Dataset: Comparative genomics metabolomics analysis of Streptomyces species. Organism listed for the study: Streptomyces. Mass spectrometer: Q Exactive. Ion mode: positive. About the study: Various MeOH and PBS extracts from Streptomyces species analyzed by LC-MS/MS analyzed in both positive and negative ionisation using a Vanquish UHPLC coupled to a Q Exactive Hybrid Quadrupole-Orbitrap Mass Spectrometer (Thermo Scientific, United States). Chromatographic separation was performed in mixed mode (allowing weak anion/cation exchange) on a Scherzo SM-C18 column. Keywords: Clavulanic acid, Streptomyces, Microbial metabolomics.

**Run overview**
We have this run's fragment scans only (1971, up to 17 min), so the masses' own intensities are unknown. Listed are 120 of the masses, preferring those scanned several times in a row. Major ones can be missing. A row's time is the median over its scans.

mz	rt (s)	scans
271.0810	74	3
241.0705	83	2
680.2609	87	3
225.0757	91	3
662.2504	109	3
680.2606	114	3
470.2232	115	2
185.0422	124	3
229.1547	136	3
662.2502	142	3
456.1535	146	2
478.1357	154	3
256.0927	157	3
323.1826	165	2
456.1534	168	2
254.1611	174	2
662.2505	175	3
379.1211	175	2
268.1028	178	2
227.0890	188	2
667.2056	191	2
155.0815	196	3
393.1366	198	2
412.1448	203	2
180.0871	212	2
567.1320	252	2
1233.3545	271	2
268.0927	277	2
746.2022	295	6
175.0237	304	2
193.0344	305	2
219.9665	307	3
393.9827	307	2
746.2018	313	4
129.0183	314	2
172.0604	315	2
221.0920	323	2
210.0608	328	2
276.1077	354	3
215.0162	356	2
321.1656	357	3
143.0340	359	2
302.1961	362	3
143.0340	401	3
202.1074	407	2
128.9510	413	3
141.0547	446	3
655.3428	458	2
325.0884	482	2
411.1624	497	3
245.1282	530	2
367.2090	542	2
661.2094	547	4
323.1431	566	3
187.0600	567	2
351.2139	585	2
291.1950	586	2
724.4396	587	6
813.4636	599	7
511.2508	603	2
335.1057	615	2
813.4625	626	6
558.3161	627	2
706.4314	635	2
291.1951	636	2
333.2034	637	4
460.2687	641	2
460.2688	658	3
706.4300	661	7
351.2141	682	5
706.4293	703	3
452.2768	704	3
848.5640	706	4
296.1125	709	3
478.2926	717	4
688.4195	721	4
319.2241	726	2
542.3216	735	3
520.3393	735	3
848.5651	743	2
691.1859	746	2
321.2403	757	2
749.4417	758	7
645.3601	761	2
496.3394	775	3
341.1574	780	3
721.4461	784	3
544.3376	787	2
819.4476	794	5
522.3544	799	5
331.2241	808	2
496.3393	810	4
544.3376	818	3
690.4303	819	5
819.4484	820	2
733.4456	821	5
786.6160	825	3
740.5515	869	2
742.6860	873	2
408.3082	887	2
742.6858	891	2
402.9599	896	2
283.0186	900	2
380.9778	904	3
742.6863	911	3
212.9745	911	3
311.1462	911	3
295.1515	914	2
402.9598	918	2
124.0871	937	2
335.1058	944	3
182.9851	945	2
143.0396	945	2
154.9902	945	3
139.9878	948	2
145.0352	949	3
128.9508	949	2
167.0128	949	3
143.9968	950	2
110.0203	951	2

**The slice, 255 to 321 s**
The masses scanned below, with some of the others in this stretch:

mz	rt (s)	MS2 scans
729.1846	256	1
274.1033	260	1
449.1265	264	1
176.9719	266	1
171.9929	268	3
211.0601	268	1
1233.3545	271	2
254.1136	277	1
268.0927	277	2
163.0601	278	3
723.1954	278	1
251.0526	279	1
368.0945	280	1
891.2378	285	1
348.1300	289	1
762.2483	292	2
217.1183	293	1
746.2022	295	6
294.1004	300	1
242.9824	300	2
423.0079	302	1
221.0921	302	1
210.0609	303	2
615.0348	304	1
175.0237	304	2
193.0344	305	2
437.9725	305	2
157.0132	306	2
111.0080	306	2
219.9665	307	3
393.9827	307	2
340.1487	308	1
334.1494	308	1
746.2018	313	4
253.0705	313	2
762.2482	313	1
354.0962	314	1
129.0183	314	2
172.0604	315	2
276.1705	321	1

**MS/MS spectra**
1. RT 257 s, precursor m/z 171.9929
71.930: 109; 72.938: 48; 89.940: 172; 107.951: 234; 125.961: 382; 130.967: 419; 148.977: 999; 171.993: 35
Likely inorganic or metal-containing ion. (p = 0.80)

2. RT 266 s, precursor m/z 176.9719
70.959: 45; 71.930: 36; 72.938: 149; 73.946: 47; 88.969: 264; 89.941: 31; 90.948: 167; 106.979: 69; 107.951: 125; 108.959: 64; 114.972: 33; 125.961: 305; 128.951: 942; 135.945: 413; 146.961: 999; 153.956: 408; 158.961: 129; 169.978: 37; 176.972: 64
Likely inorganic or metal-containing ion. (p = 0.80)

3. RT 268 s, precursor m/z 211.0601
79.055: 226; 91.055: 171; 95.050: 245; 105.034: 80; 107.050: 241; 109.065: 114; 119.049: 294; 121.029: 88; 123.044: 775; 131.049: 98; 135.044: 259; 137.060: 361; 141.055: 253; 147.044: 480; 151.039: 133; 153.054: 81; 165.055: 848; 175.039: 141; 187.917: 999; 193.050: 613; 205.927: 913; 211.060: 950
Likely formula C10H10O5 ([M+H]+, ion C10H11O5+). (p = 0.78).
Peak formulas, by exact mass:
- 211.060 C10H11O5+ (precursor)
- 193.050 C10H9O4+ (loss of H2O)
- 175.039 C10H7O3+ (loss of 2 H2O)
- 165.055 C9H9O3+ (loss of CH2O2)
- 153.054 C8H9O3+ (loss of C2H2O2)
- 151.039 C8H7O3+ (loss of C2H4O2)
- 147.044 C9H7O2+ (loss of CH2O2 + H2O)
- 141.055 C7H9O3+ (loss of C3H2O2)
- 137.060 C8H9O2+ (loss of C2H2O3)
- 135.044 C8H7O2+ (loss of C2H4O3)
- 131.049 C9H7O+ (loss of CH4O4)
- 123.044 C7H7O2+ (loss of C3H4O3)
- 121.029 C7H5O2+ (loss of C3H6O3)
- 119.049 C8H7O+ (loss of C2H4O4)
- 109.065 C7H9O+ (loss of C3H2O4)
- 107.050 C7H7O+ (loss of C3H4O4)
- 105.034 C7H5O+ (loss of C3H6O4)
- 95.050 C6H7O+ (loss of C4H4O4)
- 91.055 C7H7+ (loss of C3H4O5)
- 79.055 C6H7+ (loss of C4H4O5)
Possible structures for C10H10O5 [M+H]+ (probability):
- O=CC1C2C3OC4OC5OC(O3)C2C5C41: 0.07
- CC12OC3OC4OC(O1)C1C4C(=O)C3C12: 0.05
- something else: 0.88

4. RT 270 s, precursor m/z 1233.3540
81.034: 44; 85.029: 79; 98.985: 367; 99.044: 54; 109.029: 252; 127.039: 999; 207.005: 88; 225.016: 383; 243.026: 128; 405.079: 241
By mass alone: 127.039 C6H7O3+, 109.029 C6H5O2+, 99.044 C5H7O2+, 85.029 C4H5O2+.

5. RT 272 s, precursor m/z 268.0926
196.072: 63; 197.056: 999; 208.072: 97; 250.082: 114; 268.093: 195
Tentative composition C11H14N3O5+. (p = 0.72).
Peak formulas, by exact mass:
- 268.093 C11H14N3O5+ (precursor)
- 250.082 C11H12N3O4+ (loss of H2O)
- 208.072 C9H10N3O3+ (loss of C2H4O2)
- 197.056 C8H9N2O4+ (loss of C3H5NO)
- 196.072 C8H10N3O3+ (loss of C3H4O2)

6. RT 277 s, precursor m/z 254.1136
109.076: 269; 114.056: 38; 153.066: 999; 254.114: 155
Likely formula C11H15N3O4 ([M+H]+, ion C11H16N3O4+). (p = 0.81).
Peak formulas, by exact mass:
- 254.114 C11H16N3O4+ (precursor)
- 153.066 C7H9N2O2+ (loss of C4H7NO2)
- 109.076 C6H9N2+ (loss of C5H7NO4)

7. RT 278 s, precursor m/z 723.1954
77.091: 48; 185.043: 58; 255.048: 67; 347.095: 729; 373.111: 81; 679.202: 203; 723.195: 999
Ranked ion formulas (unconfirmed): C27H40NaO21+ 0.67. If right, neutral C27H40O21, [M+Na]+. If C27H40NaO21+: fragments: 373.111 C14H22NaO10+, 347.095 C12H20NaO10+, 255.048 C9H12NaO7+, 185.043 C6H10NaO5+.

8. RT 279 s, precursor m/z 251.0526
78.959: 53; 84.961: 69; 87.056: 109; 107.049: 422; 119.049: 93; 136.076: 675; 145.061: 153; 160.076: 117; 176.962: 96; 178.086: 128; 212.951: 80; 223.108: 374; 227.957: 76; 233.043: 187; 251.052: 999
Tentative composition C10H12NaO6+. Another ion of the same compound would help confirm this.

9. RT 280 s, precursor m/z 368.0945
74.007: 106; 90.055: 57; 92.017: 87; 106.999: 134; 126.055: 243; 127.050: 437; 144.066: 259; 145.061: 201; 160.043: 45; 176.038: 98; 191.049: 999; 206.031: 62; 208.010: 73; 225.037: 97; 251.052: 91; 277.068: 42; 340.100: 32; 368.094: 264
By mass alone: 145.061 C5H9N2O3+, 144.066 C6H10NO3+, 127.050 C5H7N2O2+, 126.055 C6H8NO2+, 90.055 C3H8NO2+. Ranked ion formulas (unconfirmed): C12H22N3O6S2+ 0.13.

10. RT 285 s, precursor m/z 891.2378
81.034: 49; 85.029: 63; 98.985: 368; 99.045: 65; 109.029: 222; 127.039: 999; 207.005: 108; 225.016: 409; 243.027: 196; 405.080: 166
Tentative composition C30H52O28P+. (p = 0.84). Likely class: Organooxygen compounds.
Peak formulas, by exact mass:
- 405.080 C12H22O13P+
- 243.027 C6H12O8P+
- 225.016 C6H10O7P+
- 207.005 C6H8O6P+
- 127.039 C6H7O3+
- 109.029 C6H5O2+
- 99.045 C5H7O2+
- 98.985 H4O4P+
- 85.029 C4H5O2+
- 81.034 C5H5O+

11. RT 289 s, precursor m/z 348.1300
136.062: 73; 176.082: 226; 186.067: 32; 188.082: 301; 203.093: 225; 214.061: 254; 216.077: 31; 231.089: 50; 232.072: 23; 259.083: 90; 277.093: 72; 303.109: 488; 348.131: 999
Tentative composition C15H18N5O5+. (p = 0.64).
Peak formulas, by exact mass:
- 348.131 C15H18N5O5+ (precursor)
- 259.083 C12H11N4O3+ (loss of C3H7NO2)
- 232.072 C11H10N3O3+ (loss of C4H8N2O2)
- 231.089 C11H11N4O2+ (loss of C4H7NO3)
- 216.077 C11H10N3O2+ (loss of C4H8N2O3)
- 214.061 C11H8N3O2+ (loss of C4H10N2O3)
- 188.082 C10H10N3O+ (loss of C5H8N2O4)
- 186.067 C10H8N3O+ (loss of C5H10N2O4)
- 176.082 C9H10N3O+ (loss of C6H8N2O4)

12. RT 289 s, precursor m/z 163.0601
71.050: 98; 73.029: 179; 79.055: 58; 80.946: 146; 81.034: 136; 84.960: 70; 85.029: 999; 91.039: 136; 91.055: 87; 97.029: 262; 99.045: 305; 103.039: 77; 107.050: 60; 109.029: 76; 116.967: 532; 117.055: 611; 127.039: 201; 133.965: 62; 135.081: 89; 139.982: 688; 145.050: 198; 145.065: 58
Composition C6H11O5+; not identified further. (p = 0.98).
Peak formulas, by exact mass:
- 145.050 C6H9O4+ (loss of H2O)
- 127.039 C6H7O3+ (loss of 2 H2O)
- 117.055 C5H9O3+ (loss of CH2O2)
- 109.029 C6H5O2+ (loss of 3 H2O)
- 103.039 C4H7O3+ (loss of C2H4O2)
- 99.045 C5H7O2+ (loss of CH2O2 + H2O)
- 97.029 C5H5O2+
- 91.039 C3H7O3+ (loss of C3H4O2)
- 85.029 C4H5O2+ (loss of C2H6O3)
- 81.034 C5H5O+
- 73.029 C3H5O2+ (loss of C3H6O3)
- 71.050 C4H7O+ (loss of C2H4O4)

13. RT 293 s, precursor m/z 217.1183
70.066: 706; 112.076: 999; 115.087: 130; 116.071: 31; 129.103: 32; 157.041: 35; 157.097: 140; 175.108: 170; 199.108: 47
[M+H]+ of 2,5-Bis(acetylamino)pentanoic acid (C9H16N2O4); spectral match. CC(=O)NCCCC(NC(C)=O)C(=O)O. Belongs to Organic acids and derivatives / Carboxylic acids and derivatives.
Peak formulas, by exact mass:
- 199.108 C9H15N2O3+ (loss of H2O)
- 175.108 C7H15N2O3+ (loss of C2H2O)
- 157.097 C7H13N2O2+ (loss of C2H4O2)
- 129.103 C6H13N2O+ (loss of C3H4O3)
- 116.071 C5H10NO2+ (loss of C4H7NO2)
- 115.087 C5H11N2O+ (loss of C4H6O3)
- 112.076 C6H10NO+ (loss of C3H7NO3)
- 70.066 C4H8N+ (loss of C5H9NO4)

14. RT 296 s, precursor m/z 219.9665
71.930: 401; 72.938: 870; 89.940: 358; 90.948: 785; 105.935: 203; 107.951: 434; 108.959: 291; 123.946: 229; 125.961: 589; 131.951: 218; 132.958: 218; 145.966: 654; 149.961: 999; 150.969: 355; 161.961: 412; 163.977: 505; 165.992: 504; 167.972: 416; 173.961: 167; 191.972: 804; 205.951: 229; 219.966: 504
Likely inorganic or metal-containing ion. (p = 0.80)

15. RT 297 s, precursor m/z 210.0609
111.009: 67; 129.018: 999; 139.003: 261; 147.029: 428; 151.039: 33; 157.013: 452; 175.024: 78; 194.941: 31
C6H8O7, seen as [M+NH4]+. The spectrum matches Citric acid, O=C(O)CC(O)(CC(=O)O)C(=O)O (MSI level 2). Regioisomers cannot be ruled out by MS2. (Organic acids and derivatives / Carboxylic acids and derivatives).
Peak formulas, by exact mass:
- 175.024 C6H7O6+ (loss of H2O + NH3)
- 157.013 C6H5O5+ (loss of 2 H2O + NH3)
- 147.029 C5H7O5+ (loss of CH5NO2)
- 129.018 C5H5O4+
- 111.009 C5H3O3+

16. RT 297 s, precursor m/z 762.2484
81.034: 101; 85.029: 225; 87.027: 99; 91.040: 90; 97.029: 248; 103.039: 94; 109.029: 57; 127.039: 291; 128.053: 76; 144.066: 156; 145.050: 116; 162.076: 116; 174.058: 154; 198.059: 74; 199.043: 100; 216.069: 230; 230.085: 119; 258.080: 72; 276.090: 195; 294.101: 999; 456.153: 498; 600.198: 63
By mass alone: 144.066 C6H10NO3+, 127.039 C6H7O3+, 109.029 C6H5O2+, 103.039 C4H7O3+, 97.029 C5H5O2+, 91.040 C3H7O3+, 85.029 C4H5O2+, 81.034 C5H5O+.

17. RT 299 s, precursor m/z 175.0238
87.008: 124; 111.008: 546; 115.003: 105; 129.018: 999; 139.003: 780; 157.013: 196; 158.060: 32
Elutes with scan 15, and the two masses fit one molecule, C6H8O7, as [M+NH4]+ there and [M+H-H2O]+ here. So this ion is probably C6H7O6+.
Peak formulas, by exact mass:
- 157.013 C6H5O5+ (loss of H2O)
- 129.018 C5H5O4+ (loss of CH2O2)
- 115.003 C4H3O4+ (loss of C2H4O2)
- 111.008 C5H3O3+ (loss of CH2O2 + H2O)
- 87.008 C3H3O3+ (loss of C3H4O3)

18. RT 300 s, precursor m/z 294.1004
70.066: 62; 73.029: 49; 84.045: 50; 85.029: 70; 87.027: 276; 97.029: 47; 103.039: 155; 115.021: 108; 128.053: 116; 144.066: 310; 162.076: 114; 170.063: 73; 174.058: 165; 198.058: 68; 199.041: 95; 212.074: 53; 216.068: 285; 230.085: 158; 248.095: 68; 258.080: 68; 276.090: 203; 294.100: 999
Tentative composition C11H20NO6S+. (p = 0.53).
Peak formulas, by exact mass:
- 294.100 C11H20NO6S+ (precursor)
- 276.090 C11H18NO5S+ (loss of H2O)
- 258.080 C11H16NO4S+ (loss of 2 H2O)
- 248.095 C10H18NO4S+ (loss of CH2O2)
- 230.085 C10H16NO3S+ (loss of CH2O2 + H2O)
- 212.074 C10H14NO2S+
- 198.058 C9H12NO2S+
- 174.058 C7H12NO2S+ (loss of C4H8O4)
- 170.063 C8H12NOS+ (loss of C3H8O5)
- 162.076 C6H12NO4+ (loss of C5H8O2S)
- 144.066 C6H10NO3+ (loss of C5H10O3S)
- 128.053 C6H10NS+ (loss of C5H10O6)
- 115.021 C5H7OS+ (loss of C6H13NO5)
- 103.039 C4H7O3+ (loss of C7H13NO3S)
- 97.029 C5H5O2+ (loss of C6H15NO4S)
- 87.027 C4H7S+
- 85.029 C4H5O2+
- 84.045 C4H6NO+
- 73.029 C3H5O2+
- 70.066 C4H8N+

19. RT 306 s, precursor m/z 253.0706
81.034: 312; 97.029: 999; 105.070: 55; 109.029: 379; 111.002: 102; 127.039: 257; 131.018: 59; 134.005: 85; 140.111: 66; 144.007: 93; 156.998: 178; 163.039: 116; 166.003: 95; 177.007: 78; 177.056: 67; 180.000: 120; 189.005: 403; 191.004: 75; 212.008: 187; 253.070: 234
Tentative composition C12H13O6+. (p = 0.74).
Peak formulas, by exact mass:
- 253.070 C12H13O6+ (precursor)
- 177.056 C10H9O3+ (loss of C2H4O3)
- 163.039 C9H7O3+ (loss of C3H6O3)
- 127.039 C6H7O3+ (loss of C6H6O3)
- 109.029 C6H5O2+ (loss of C6H8O4)
- 105.070 C8H9+ (loss of C4H4O6)
- 97.029 C5H5O2+ (loss of C7H8O4)
- 81.034 C5H5O+ (loss of C7H8O5)

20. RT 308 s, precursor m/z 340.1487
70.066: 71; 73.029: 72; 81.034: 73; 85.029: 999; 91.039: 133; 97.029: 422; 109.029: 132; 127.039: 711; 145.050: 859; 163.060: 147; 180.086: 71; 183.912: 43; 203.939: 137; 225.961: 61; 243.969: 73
By mass alone: 163.060 C6H11O5+, 127.039 C6H7O3+, 109.029 C6H5O2+, 97.029 C5H5O2+, 91.039 C3H7O3+, 85.029 C4H5O2+, 81.034 C5H5O+, 73.029 C3H5O2+, 70.066 C4H8N+.

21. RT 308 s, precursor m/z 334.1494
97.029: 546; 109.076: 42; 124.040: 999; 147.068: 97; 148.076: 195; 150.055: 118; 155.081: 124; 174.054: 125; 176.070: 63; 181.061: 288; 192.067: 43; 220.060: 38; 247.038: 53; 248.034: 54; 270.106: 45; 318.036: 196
By mass alone: 124.040 C6H6NO2+, 97.029 C5H5O2+.

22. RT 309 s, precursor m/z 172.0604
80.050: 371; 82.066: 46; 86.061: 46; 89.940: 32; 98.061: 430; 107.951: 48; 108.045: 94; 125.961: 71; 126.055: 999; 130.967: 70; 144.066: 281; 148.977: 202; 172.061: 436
Composition C7H10NO4+; not identified further. (p = 0.97).
Peak formulas, by exact mass:
- 172.061 C7H10NO4+ (precursor)
- 144.066 C6H10NO3+ (loss of CO)
- 126.055 C6H8NO2+ (loss of CH2O2)
- 108.045 C6H6NO+ (loss of CH2O2 + H2O)
- 98.061 C5H8NO+ (loss of C2H2O3)
- 86.061 C4H8NO+ (loss of C3H2O3)
- 82.066 C5H8N+ (loss of C2H2O4)
- 80.050 C5H6N+ (loss of C2H4O4)

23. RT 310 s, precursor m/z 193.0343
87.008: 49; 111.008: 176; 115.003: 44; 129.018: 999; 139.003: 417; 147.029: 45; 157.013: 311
This mass peaks at the same time as that of scan 15, and the two masses fit one molecule, C6H8O7, as [M+NH4]+ there and [M+H]+ here. Putatively Citric acid (C6H8O7, [M+H]+): O=C(O)CC(O)(CC(=O)O)C(=O)O. Compound class: Organic acids and derivatives / Carboxylic acids and derivatives.
Peak formulas, by exact mass:
- 157.013 C6H5O5+ (loss of 2 H2O)
- 147.029 C5H7O5+ (loss of CH2O2)
- 129.018 C5H5O4+ (loss of CH2O2 + H2O)
- 115.003 C4H3O4+ (loss of C2H6O3)
- 111.008 C5H3O3+
- 87.008 C3H3O3+ (loss of C3H6O4)

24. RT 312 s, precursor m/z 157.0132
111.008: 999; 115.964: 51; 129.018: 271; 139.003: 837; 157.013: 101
This mass peaks at the same time as that of scan 15, and together they fit one molecule, C6H8O7, as [M+NH4]+ there and [M+H-2H2O]+ here. The ion is then C6H5O5+.
Peak formulas, by exact mass:
- 157.013 C6H5O5+ (precursor)
- 129.018 C5H5O4+ (loss of CO)
- 111.008 C5H3O3+ (loss of CH2O2)

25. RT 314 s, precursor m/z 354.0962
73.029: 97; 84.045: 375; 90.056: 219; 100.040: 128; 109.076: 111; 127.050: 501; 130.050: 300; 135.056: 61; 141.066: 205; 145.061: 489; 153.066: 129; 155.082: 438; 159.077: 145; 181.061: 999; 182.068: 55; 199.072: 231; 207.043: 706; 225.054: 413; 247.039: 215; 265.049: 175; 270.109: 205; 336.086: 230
Neutral losses: H2O to 336.086, C5H7NO3 to 225.054. Ranked ion formulas (unconfirmed): C11H20N3O8S+ 0.84. If right, neutral C11H19N3O8S, [M+H]+. If C11H20N3O8S+: assigned product ions: 336.086 C11H18N3O7S+, 270.109 C11H16N3O5+, 265.049 C8H13N2O6S+, 247.039 C8H11N2O5S+, 225.054 C6H13N2O5S+, 207.043 C6H11N2O4S+, 199.072 C8H11N2O4+, 181.061 C8H9N2O3+, 159.077 C6H11N2O3+, 155.082 C7H11N2O2+, 153.066 C7H9N2O2+, 145.061 C5H9N2O3+, 141.066 C6H9N2O2+, 135.056 C7H7N2O+, 130.050 C5H8NO3+, 127.050 C5H7N2O2+, 109.076 C6H9N2+, 100.040 C4H6NO2+, 90.056 C3H8NO2+, 84.045 C4H6NO+, 73.029 C3H5O2+.

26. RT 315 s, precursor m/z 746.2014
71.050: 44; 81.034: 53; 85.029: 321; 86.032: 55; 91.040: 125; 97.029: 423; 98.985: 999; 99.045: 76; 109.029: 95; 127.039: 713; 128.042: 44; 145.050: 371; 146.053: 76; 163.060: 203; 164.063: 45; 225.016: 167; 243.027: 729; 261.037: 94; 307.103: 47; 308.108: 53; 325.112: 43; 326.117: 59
By mass alone: 145.050 C6H9O4+, 127.039 C6H7O3+, 109.029 C6H5O2+, 99.045 C5H7O2+, 97.029 C5H5O2+, 91.040 C3H7O3+, 85.029 C4H5O2+, 81.034 C5H5O+.

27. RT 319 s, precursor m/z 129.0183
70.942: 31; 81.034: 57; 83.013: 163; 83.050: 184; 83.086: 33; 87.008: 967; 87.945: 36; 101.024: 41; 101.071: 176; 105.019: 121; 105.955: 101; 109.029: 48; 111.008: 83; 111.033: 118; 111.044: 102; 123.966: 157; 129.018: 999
Composition C5H5O4+; not identified further. May be an in-source fragment. (p = 0.98).
Peak formulas, by exact mass:
- 129.018 C5H5O4+ (precursor)
- 111.008 C5H3O3+ (loss of H2O)
- 101.024 C4H5O3+ (loss of CO)
- 87.008 C3H3O3+ (loss of C2H2O)
- 83.013 C4H3O2+ (loss of CH2O2)

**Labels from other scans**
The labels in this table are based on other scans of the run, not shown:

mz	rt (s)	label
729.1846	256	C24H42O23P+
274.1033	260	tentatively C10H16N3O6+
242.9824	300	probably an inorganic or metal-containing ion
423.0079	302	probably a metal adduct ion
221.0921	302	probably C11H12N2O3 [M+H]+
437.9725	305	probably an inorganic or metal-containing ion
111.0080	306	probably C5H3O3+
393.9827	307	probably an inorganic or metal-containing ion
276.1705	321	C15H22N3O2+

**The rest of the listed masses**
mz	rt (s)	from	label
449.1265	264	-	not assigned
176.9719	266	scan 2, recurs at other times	probably an inorganic or metal-containing ion (perhaps background, or a peak's tail)
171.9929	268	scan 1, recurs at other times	probably an inorganic or metal-containing ion (perhaps background, or a peak's tail)
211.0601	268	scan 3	probably C10H10O5 [M+H]+
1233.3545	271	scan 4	not assigned
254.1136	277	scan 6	probably C11H15N3O4 [M+H]+
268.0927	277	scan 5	tentatively C11H14N3O5+
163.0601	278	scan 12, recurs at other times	C6H11O5+ (perhaps background, or a peak's tail)
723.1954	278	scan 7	not assigned
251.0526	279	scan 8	tentatively C10H12NaO6+
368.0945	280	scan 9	not assigned
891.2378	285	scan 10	tentatively C30H52O28P+
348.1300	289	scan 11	tentatively C15H18N5O5+
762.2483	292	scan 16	not assigned
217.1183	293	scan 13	putatively 2,5-Bis(acetylamino)pentanoic acid, C9H16N2O4 [M+H]+
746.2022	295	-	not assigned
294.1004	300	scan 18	tentatively C11H20NO6S+
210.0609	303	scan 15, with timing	probably [M+NH4]+ of the molecule that gives 193.0344 (putatively Citric acid)
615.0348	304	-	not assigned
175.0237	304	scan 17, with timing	probably [M+H-H2O]+ of the molecule that gives 193.0344 (putatively Citric acid)
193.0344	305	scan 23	putatively Citric acid, C6H8O7 [M+H]+
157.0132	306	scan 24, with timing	probably [M+H-2H2O]+ of the molecule that gives 193.0344 (putatively Citric acid)
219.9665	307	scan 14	probably an inorganic or metal-containing ion
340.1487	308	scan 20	not assigned
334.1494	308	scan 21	not assigned
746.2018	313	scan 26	not assigned
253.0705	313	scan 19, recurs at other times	tentatively C12H13O6+ (perhaps background, or a peak's tail)
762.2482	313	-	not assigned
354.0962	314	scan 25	not assigned
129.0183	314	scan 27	probably C5H5O4+
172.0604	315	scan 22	C7H10NO4+

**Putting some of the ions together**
- At 305 s, 4 masses probably come from one molecule, putatively Citric acid (C6H8O7): 193.0344 [M+H]+, 210.0609 [M+NH4]+, 175.0237 [M+H-H2O]+ and 157.0132 [M+H-2H2O]+.